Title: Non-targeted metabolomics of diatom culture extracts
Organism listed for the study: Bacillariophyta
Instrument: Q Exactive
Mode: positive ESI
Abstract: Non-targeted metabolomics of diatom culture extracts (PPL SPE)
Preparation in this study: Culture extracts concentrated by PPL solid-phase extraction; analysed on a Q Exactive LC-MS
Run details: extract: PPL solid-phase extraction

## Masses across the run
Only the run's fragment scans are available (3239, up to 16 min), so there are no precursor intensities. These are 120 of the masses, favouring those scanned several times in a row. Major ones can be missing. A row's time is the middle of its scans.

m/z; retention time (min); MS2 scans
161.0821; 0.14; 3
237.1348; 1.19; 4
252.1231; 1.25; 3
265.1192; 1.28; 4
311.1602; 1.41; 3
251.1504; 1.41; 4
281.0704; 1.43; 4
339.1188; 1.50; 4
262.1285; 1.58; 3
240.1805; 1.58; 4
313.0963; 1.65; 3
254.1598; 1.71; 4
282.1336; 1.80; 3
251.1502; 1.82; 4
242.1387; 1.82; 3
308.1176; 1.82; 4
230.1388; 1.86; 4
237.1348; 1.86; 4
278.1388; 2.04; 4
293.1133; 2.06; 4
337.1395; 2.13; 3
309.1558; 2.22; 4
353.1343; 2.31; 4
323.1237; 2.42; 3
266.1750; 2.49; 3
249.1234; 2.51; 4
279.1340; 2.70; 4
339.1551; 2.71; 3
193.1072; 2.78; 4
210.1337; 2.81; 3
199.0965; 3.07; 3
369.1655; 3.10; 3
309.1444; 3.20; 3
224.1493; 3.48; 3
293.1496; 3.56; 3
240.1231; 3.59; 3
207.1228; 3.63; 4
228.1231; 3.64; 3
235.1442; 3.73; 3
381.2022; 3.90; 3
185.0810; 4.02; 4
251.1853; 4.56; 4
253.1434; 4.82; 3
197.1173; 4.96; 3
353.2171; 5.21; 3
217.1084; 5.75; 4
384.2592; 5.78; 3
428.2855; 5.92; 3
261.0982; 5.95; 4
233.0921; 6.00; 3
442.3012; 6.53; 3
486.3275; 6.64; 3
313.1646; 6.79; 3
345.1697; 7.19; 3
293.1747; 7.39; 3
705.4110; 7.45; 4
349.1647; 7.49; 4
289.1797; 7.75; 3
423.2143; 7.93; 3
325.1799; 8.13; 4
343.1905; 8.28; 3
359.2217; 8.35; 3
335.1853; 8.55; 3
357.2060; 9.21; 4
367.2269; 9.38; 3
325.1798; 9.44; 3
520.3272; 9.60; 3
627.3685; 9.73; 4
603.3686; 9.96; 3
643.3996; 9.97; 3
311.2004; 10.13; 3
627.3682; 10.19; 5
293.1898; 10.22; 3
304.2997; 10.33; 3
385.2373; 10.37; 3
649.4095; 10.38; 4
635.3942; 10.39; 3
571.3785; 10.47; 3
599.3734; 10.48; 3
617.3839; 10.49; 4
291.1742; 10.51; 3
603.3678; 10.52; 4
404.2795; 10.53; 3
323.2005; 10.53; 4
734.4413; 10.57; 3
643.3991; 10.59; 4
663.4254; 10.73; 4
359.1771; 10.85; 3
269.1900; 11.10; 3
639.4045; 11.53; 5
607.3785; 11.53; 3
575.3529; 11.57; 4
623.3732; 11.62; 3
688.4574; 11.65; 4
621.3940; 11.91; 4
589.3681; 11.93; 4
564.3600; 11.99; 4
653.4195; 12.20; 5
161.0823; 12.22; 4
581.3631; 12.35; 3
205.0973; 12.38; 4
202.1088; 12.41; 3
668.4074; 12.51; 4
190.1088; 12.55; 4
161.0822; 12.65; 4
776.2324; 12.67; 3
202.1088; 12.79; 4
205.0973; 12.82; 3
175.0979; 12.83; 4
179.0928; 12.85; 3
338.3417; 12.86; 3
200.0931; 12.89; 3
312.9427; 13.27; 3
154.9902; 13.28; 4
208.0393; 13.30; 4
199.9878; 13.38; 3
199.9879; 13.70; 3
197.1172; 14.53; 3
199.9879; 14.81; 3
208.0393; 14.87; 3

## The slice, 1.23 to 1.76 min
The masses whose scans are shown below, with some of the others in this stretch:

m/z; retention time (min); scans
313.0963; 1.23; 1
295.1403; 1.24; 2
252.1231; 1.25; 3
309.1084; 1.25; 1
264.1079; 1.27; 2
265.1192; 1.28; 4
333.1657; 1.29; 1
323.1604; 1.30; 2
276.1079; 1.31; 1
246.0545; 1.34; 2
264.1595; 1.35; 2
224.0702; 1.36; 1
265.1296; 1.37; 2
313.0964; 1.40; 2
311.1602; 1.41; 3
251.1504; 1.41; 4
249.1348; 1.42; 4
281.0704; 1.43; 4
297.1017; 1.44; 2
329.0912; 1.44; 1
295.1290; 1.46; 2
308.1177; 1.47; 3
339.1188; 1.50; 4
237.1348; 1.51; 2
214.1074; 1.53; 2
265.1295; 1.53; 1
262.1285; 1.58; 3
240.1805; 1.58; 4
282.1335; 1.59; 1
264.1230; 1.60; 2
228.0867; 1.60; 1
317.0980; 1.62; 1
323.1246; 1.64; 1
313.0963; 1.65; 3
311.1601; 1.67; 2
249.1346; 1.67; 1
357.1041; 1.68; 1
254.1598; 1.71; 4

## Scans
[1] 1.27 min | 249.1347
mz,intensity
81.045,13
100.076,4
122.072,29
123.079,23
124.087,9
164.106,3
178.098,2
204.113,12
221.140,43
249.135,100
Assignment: Ion C12H17N4O2+, likely [M+H]+ of C12H16N4O2; structure open. Likely class: Diazines.
Possible structures for C12H16N4O2 [M+H]+ (probability): CC(=CC=CO)N(C=O)Cc1cnc(C)nc1N (in silico) (0.13); something else (0.87)
Fragment ions: 249.135 C12H17N4O2+ (precursor); 204.113 C11H14N3O+; 178.098 C9H12N3O+; 124.087 C6H10N3+; 122.072 C6H8N3+; 100.076 C5H10NO+; 81.045 C4H5N2+

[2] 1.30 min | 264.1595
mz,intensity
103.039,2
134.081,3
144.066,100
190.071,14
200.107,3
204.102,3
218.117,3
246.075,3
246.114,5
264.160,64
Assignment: Ion formula C15H22NO3+; adduct and structure open.
Fragment ions: 264.160 C15H22NO3+ (precursor); 144.066 C6H10NO3+

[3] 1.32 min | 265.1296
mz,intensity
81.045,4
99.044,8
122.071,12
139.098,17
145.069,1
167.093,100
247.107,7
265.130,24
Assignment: Ion C12H17N4O3+, likely [M+H]+ of C12H16N4O3; structure open.
Fragment ions: 265.130 C12H17N4O3+ (precursor); 167.093 C7H11N4O+; 139.098 C6H11N4+; 122.071 C6H8N3+; 99.044 C5H7O2+

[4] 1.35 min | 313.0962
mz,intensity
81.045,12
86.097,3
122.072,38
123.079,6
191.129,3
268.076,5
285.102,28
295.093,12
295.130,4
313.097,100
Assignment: Neutral losses: CO to 285.102. Low-mass fragments fit 122.072 C6H8N3+.

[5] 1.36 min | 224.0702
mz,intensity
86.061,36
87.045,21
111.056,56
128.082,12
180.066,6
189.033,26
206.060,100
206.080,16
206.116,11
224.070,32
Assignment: Neutral losses: H2O to 206.060, H2O + NH3 to 189.033. Low-mass fragments fit 128.082 C5H10N3O+.

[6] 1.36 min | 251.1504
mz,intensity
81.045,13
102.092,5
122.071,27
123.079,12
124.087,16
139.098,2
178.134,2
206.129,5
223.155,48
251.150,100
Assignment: Ion C12H19N4O2+, likely [M+H]+ of C12H18N4O2; structure open.
Possible structures for C12H18N4O2 [M+H]+ (probability): CC(=CCCO)N(C=O)Cc1cnc(C)nc1N (0.30); CCC(=O)C(C)N(C=O)Cc1cnc(C)nc1N (in silico) (0.06); something else (0.64)
Fragment ions: 251.150 C12H19N4O2+ (precursor); 223.155 C11H19N4O+; 206.129 C11H16N3O+; 139.098 C6H11N4+; 124.087 C6H10N3+; 122.071 C6H8N3+; 102.092 C5H12NO+; 81.045 C4H5N2+

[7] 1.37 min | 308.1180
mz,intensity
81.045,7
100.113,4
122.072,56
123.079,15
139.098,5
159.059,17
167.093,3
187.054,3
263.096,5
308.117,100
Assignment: Ion formula probably C13H18N5O2S+. A better scan would help confirm this.
Fragment ions: 308.117 C13H18N5O2S+ (precursor); 263.096 C12H15N4OS+; 187.054 C7H11N2O2S+; 167.093 C7H11N4O+; 159.059 C6H11N2OS+; 139.098 C6H11N4+; 122.072 C6H8N3+; 100.113 C6H14N+; 81.045 C4H5N2+

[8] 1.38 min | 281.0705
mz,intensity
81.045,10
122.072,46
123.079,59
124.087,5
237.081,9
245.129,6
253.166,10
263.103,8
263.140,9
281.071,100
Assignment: Ion formula probably C11H13N4O3S+.
Fragment ions: 281.071 C11H13N4O3S+ (precursor); 237.081 C10H13N4OS+; 124.087 C6H10N3+; 122.072 C6H8N3+; 81.045 C4H5N2+

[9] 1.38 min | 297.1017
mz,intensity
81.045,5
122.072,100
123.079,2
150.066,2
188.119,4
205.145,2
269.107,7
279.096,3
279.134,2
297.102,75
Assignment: Ion formula C12H17N4O3S+; adduct and structure open. Likely class: Diazines.
Fragment ions: 297.102 C12H17N4O3S+ (precursor); 269.107 C11H17N4O2S+; 122.072 C6H8N3+; 81.045 C4H5N2+

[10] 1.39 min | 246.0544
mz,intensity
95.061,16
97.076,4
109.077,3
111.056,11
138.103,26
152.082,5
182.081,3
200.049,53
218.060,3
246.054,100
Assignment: Ion formula probably C8H12N3O4S+. A better scan would help confirm this.
Fragment ions: 246.054 C8H12N3O4S+ (precursor); 218.060 C7H12N3O3S+; 200.049 C7H10N3O2S+; 152.082 C7H10N3O+; 138.103 C7H12N3+; 111.056 C5H7N2O+; 109.077 C6H9N2+; 97.076 C5H9N2+; 95.061 C5H7N2+

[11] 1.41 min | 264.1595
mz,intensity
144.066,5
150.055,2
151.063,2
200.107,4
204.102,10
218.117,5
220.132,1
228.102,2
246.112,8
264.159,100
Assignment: Ion formula C15H22NO3+; adduct and structure open.
Fragment ions: 264.159 C15H22NO3+ (precursor); 218.117 C13H16NO2+; 204.102 C12H14NO2+; 200.107 C13H14NO+; 151.063 C8H9NO2+•; 150.055 C8H8NO2+; 144.066 C6H10NO3+

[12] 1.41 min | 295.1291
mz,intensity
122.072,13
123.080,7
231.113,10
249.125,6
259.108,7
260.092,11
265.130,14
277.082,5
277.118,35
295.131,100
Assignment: Neutral losses: H2O to 277.118, H2O + NH3 to 260.092, 2 H2O to 259.108, CH2O2 + H2O to 231.113. Low-mass fragments fit 122.072 C6H8N3+.

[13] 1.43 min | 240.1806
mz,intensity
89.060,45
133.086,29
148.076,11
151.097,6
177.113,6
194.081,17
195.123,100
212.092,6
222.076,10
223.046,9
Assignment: Ion C10H26NO5+, likely [M+NH4]+ of C10H22O5; structure open. A better scan would help confirm this.
Fragment ions: 195.123 C8H19O5+; 177.113 C8H17O4+; 151.097 C6H15O4+; 89.060 C4H9O2+

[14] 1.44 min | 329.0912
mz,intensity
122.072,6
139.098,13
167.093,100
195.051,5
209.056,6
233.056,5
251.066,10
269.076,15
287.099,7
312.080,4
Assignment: Tentative formulas, best first: C12H17N4O5S+ 0.25. Low-mass fragments fit 167.093 C7H11N4O+, 139.098 C6H11N4+, 122.072 C6H8N3+.

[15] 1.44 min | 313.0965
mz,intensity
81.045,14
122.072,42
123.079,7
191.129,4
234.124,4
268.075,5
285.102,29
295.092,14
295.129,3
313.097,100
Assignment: Neutral losses: CO to 285.102, CH3NO to 268.075. Low-mass fragments fit 122.072 C6H8N3+.

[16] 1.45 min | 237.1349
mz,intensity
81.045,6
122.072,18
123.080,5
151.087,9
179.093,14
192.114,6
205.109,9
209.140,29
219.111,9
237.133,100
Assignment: Ion formula probably C11H17N4O2+. This spectrum alone may not be enough to confirm it.
Possible structures for C11H16N4O2 [M+H]+ (probability): CC(=O)C(C)N(C=O)Cc1cnc(C)nc1N (in silico) (0.11); CC(=CCO)N(C=O)Cc1cnc(C)nc1N (in silico) (0.03); something else (0.86)
Fragment ions: 237.133 C11H17N4O2+ (precursor); 209.140 C10H17N4O+; 205.109 C10H13N4O+; 192.114 C10H14N3O+; 179.093 C8H11N4O+; 151.087 C8H11N2O+; 122.072 C6H8N3+; 81.045 C4H5N2+

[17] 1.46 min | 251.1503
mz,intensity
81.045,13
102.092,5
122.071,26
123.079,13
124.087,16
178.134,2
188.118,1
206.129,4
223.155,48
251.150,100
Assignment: Ion C12H19N4O2+, likely [M+H]+ of C12H18N4O2; structure open.
Possible structures for C12H18N4O2 [M+H]+ (probability): CC(=CCCO)N(C=O)Cc1cnc(C)nc1N (0.19); CCC(=O)C(C)N(C=O)Cc1cnc(C)nc1N (in silico) (0.09); something else (0.72)
Fragment ions: 251.150 C12H19N4O2+ (precursor); 223.155 C11H19N4O+; 206.129 C11H16N3O+; 124.087 C6H10N3+; 122.071 C6H8N3+; 102.092 C5H12NO+; 81.045 C4H5N2+

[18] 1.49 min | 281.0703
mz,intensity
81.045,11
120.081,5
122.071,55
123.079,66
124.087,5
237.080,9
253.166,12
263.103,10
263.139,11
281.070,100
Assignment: Ion formula probably C11H13N4O3S+.
Fragment ions: 281.070 C11H13N4O3S+ (precursor); 237.080 C10H13N4OS+; 124.087 C6H10N3+; 122.071 C6H8N3+; 120.081 C8H10N+; 81.045 C4H5N2+

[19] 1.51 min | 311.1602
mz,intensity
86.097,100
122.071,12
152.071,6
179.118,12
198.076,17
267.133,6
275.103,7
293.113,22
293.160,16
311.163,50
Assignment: Neutral losses: C5H8O4 to 179.118. Low-mass fragments fit 152.071 C8H10NO2+, 122.071 C6H8N3+.

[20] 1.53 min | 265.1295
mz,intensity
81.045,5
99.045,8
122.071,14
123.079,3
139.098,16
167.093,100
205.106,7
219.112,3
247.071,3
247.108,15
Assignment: Tentative formulas, best first: C12H17N4O3+ 0.71. If C12H17N4O3+: assigned product ions: 167.093 C7H11N4O+, 139.098 C6H11N4+, 122.071 C6H8N3+, 99.045 C5H7O2+, 81.045 C4H5N2+.

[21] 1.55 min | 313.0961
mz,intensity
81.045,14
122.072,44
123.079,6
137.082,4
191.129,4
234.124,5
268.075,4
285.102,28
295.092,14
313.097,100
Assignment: Neutral losses: CO to 285.102, CH3NO to 268.075. Low-mass fragments fit 137.082 C6H9N4+, 122.072 C6H8N3+.

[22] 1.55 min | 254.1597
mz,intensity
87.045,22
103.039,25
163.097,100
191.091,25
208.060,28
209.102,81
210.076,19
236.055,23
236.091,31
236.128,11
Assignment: Ion C10H24NO6+, likely [M+NH4]+ of C10H20O6; structure open.
Fragment ions: 209.102 C8H17O6+; 191.091 C8H15O5+; 163.097 C7H15O4+; 103.039 C4H7O3+; 87.045 C4H7O2+

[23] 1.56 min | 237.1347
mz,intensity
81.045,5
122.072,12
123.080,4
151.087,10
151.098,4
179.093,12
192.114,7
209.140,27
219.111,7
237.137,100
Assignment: Tentative formulas, best first: C11H17N4O2+ 0.35. Neutral losses: CO to 209.140, CH3NO to 192.114. Low-mass fragments fit 151.098 C7H11N4+, 151.087 C8H11N2O+, 122.072 C6H8N3+.

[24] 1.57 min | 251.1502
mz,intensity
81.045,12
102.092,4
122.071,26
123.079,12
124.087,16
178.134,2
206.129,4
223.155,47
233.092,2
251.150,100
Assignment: Ion C12H19N4O2+, likely [M+H]+ of C12H18N4O2; structure open.
Possible structures for C12H18N4O2 [M+H]+ (probability): CC(=CCCO)N(C=O)Cc1cnc(C)nc1N (0.30); CCC(=O)C(C)N(C=O)Cc1cnc(C)nc1N (in silico) (0.06); something else (0.64)
Fragment ions: 251.150 C12H19N4O2+ (precursor); 223.155 C11H19N4O+; 206.129 C11H16N3O+; 124.087 C6H10N3+; 122.071 C6H8N3+; 102.092 C5H12NO+; 81.045 C4H5N2+

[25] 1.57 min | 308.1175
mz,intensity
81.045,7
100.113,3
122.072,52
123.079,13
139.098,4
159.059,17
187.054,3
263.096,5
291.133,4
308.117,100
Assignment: Ion formula C13H18N5O2S+; adduct and structure open.
Fragment ions: 308.117 C13H18N5O2S+ (precursor); 263.096 C12H15N4OS+; 187.054 C7H11N2O2S+; 159.059 C6H11N2OS+; 139.098 C6H11N4+; 122.072 C6H8N3+; 100.113 C6H14N+; 81.045 C4H5N2+

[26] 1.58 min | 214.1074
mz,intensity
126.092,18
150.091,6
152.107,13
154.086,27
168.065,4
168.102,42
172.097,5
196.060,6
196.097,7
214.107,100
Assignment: Ion formula C10H16NO4+; adduct and structure open.
Fragment ions: 214.107 C10H16NO4+ (precursor); 196.097 C10H14NO3+; 172.097 C8H14NO3+; 168.102 C9H14NO2+; 168.065 C8H10NO3+; 154.086 C8H12NO2+; 152.107 C9H14NO+; 150.091 C9H12NO+; 126.092 C7H12NO+

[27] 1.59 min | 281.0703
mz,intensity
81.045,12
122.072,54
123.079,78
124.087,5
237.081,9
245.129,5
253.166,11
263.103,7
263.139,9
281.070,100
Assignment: Ion formula probably C11H13N4O3S+.
Fragment ions: 281.070 C11H13N4O3S+ (precursor); 237.081 C10H13N4OS+; 124.087 C6H10N3+; 122.072 C6H8N3+; 81.045 C4H5N2+

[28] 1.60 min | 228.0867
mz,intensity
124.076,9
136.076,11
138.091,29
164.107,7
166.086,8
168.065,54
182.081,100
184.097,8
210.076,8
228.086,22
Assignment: Ion formula C10H14NO5+; adduct and structure open.
Fragment ions: 228.086 C10H14NO5+ (precursor); 210.076 C10H12NO4+; 184.097 C9H14NO3+; 182.081 C9H12NO3+; 168.065 C8H10NO3+; 166.086 C9H12NO2+; 138.091 C8H12NO+; 136.076 C8H10NO+; 124.076 C7H10NO+

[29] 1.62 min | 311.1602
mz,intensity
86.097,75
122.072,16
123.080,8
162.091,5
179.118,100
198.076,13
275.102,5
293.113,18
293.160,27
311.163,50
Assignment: Ion formula probably C15H23N2O5+. This spectrum alone may not be enough to confirm it.
Fragment ions: 311.163 C15H23N2O5+ (precursor); 198.076 C9H12NO4+; 179.118 C10H15N2O+; 162.091 C10H12NO+; 86.097 C5H12N+

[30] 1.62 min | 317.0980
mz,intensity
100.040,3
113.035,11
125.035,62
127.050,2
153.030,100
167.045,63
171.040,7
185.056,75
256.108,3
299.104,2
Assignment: Ion C12H17N2O8+, likely [M+H]+ of C12H16N2O8; structure open.
Possible structures for C12H16N2O8 [M+H]+ (probability): COC(=O)Cc1cn(C2OC(CO)C(O)C2O)c(=O)[nH]c1=O (0.50); O=C(O)CCc1cn(C2OC(CO)C(O)C2O)c(=O)[nH]c1=O (in silico) (0.07); COC(=O)CC1(C2OC(CO)C(O)C2O)C=NC(=O)NC1=O (0.04); something else (0.39)
Fragment ions: 185.056 C7H9N2O4+; 171.040 C6H7N2O4+; 167.045 C7H7N2O3+; 153.030 C6H5N2O3+; 125.035 C5H5N2O2+; 113.035 C4H5N2O2+

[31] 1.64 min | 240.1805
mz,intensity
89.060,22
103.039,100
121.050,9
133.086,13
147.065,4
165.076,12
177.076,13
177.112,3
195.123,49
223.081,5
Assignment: Ion C10H26NO5+, likely [M+NH4]+ of C10H22O5; structure open.
Fragment ions: 195.123 C8H19O5+; 121.050 C4H9O4+; 103.039 C4H7O3+; 89.060 C4H9O2+

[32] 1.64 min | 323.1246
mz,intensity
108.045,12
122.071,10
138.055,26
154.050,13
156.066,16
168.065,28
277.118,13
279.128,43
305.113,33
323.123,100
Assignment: Ion formula C15H19N2O6+; adduct and structure open. A better scan would help confirm this.
Fragment ions: 323.123 C15H19N2O6+ (precursor); 305.113 C15H17N2O5+; 277.118 C14H17N2O4+; 168.065 C8H10NO3+; 156.066 C7H10NO3+; 154.050 C7H8NO3+; 138.055 C7H8NO2+; 108.045 C6H6NO+

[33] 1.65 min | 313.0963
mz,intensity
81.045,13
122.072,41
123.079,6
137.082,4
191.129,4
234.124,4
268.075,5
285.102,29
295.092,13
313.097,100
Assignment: Neutral losses: CO to 285.102, CH3NO to 268.075. Low-mass fragments fit 137.082 C6H9N4+, 122.072 C6H8N3+.

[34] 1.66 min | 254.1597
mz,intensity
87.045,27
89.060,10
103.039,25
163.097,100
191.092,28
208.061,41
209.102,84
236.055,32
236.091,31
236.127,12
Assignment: Ion C10H24NO6+, likely [M+NH4]+ of C10H20O6; structure open.
Fragment ions: 209.102 C8H17O6+; 191.092 C8H15O5+; 163.097 C7H15O4+; 103.039 C4H7O3+; 89.060 C4H9O2+; 87.045 C4H7O2+

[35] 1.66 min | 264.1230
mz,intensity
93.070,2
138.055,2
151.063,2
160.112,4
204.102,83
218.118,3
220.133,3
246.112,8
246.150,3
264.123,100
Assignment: Ion formula C14H18NO4+; adduct and structure open.
Fragment ions: 264.123 C14H18NO4+ (precursor); 246.112 C14H16NO3+; 204.102 C12H14NO2+; 160.112 C11H14N+

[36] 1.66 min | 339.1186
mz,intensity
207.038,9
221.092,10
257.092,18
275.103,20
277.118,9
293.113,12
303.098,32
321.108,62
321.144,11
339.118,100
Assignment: Ion formula C15H19N2O7+; adduct and structure open.
Fragment ions: 339.118 C15H19N2O7+ (precursor); 321.108 C15H17N2O6+; 303.098 C15H15N2O5+; 293.113 C14H17N2O5+; 277.118 C14H17N2O4+; 275.103 C14H15N2O4+; 257.092 C14H13N2O3+; 221.092 C11H13N2O3+

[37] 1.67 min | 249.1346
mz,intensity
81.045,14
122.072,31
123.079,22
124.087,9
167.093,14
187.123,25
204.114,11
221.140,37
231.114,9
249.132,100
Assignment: Tentative formulas, best first: C12H17N4O2+ 0.78. Top candidate: [M+H]+ of C12H16N4O2. If C12H17N4O2+: peaks explained: 204.114 C11H14N3O+, 167.093 C7H11N4O+, 124.087 C6H10N3+, 122.072 C6H8N3+, 81.045 C4H5N2+. Neutral losses: CO to 221.140, CH3NO to 204.114.

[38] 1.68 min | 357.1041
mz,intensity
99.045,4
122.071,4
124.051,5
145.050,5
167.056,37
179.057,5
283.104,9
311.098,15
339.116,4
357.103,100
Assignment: Tentative formulas, best first: C13H17N4O8+ 0.79. Top candidate: [M+H]+ of C13H16N4O8. If C13H17N4O8+: assigned product ions: 311.098 C12H15N4O6+, 283.104 C11H15N4O5+, 179.057 C7H7N4O2+, 167.056 C6H7N4O2+, 145.050 C6H9O4+, 124.051 C5H6N3O+, 122.071 C6H8N3+, 99.045 C5H7O2+. Neutral losses: CH2O2 to 311.098, C2H2O3 to 283.104.

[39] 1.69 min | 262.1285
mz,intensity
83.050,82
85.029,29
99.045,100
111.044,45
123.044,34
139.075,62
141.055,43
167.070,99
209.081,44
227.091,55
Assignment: Ion C11H20NO6+, likely [M+NH4]+ of C11H16O6; structure open.
Fragment ions: 227.091 C11H15O5+; 209.081 C11H13O4+; 167.070 C9H11O3+; 141.055 C7H9O3+; 139.075 C8H11O2+; 123.044 C7H7O2+; 111.044 C6H7O2+; 99.045 C5H7O2+; 85.029 C4H5O2+; 83.050 C5H7O+

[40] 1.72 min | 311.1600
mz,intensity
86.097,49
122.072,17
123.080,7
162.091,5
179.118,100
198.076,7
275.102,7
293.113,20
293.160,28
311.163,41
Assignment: Ion formula probably C15H23N2O5+. This spectrum alone may not be enough to confirm it.
Fragment ions: 311.163 C15H23N2O5+ (precursor); 198.076 C9H12NO4+; 179.118 C10H15N2O+; 162.091 C10H12NO+; 86.097 C5H12N+

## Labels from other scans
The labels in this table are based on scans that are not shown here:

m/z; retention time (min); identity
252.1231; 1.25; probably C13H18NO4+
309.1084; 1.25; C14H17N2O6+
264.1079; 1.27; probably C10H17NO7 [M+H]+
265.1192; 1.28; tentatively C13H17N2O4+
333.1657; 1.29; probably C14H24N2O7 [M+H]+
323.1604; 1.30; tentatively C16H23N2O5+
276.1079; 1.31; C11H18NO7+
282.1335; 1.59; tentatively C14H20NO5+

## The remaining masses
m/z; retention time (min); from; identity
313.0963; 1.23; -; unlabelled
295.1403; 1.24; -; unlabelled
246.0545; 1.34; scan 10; tentatively C8H12N3O4S+
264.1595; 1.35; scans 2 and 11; C15H22NO3+
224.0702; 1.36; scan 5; unlabelled
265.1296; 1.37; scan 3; probably C12H16N4O3 [M+H]+
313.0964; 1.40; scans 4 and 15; unlabelled
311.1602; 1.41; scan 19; unlabelled
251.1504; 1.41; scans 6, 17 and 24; probably C12H18N4O2 [M+H]+
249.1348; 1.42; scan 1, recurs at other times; probably C12H16N4O2 [M+H]+ (perhaps background, or a peak's tail)
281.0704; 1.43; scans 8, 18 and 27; tentatively C11H13N4O3S+
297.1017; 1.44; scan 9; C12H17N4O3S+
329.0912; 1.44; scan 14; unlabelled
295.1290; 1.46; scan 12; unlabelled
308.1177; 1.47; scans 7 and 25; tentatively C13H18N5O2S+
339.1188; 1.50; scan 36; C15H19N2O7+
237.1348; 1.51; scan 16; tentatively C11H17N4O2+
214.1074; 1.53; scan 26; C10H16NO4+
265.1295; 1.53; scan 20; unlabelled
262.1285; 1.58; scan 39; probably C11H16O6 [M+NH4]+
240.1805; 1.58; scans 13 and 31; probably C10H22O5 [M+NH4]+
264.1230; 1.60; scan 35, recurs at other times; C14H18NO4+ (perhaps background, or a peak's tail)
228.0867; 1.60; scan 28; C10H14NO5+
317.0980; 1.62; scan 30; probably C12H16N2O8 [M+H]+
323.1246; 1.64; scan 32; probably C15H19N2O6+
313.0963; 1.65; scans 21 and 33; unlabelled
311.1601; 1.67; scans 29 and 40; tentatively C15H23N2O5+
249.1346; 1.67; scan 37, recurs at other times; unlabelled (perhaps background, or a peak's tail)
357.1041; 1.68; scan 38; unlabelled
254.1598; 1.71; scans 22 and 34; probably C10H20O6 [M+NH4]+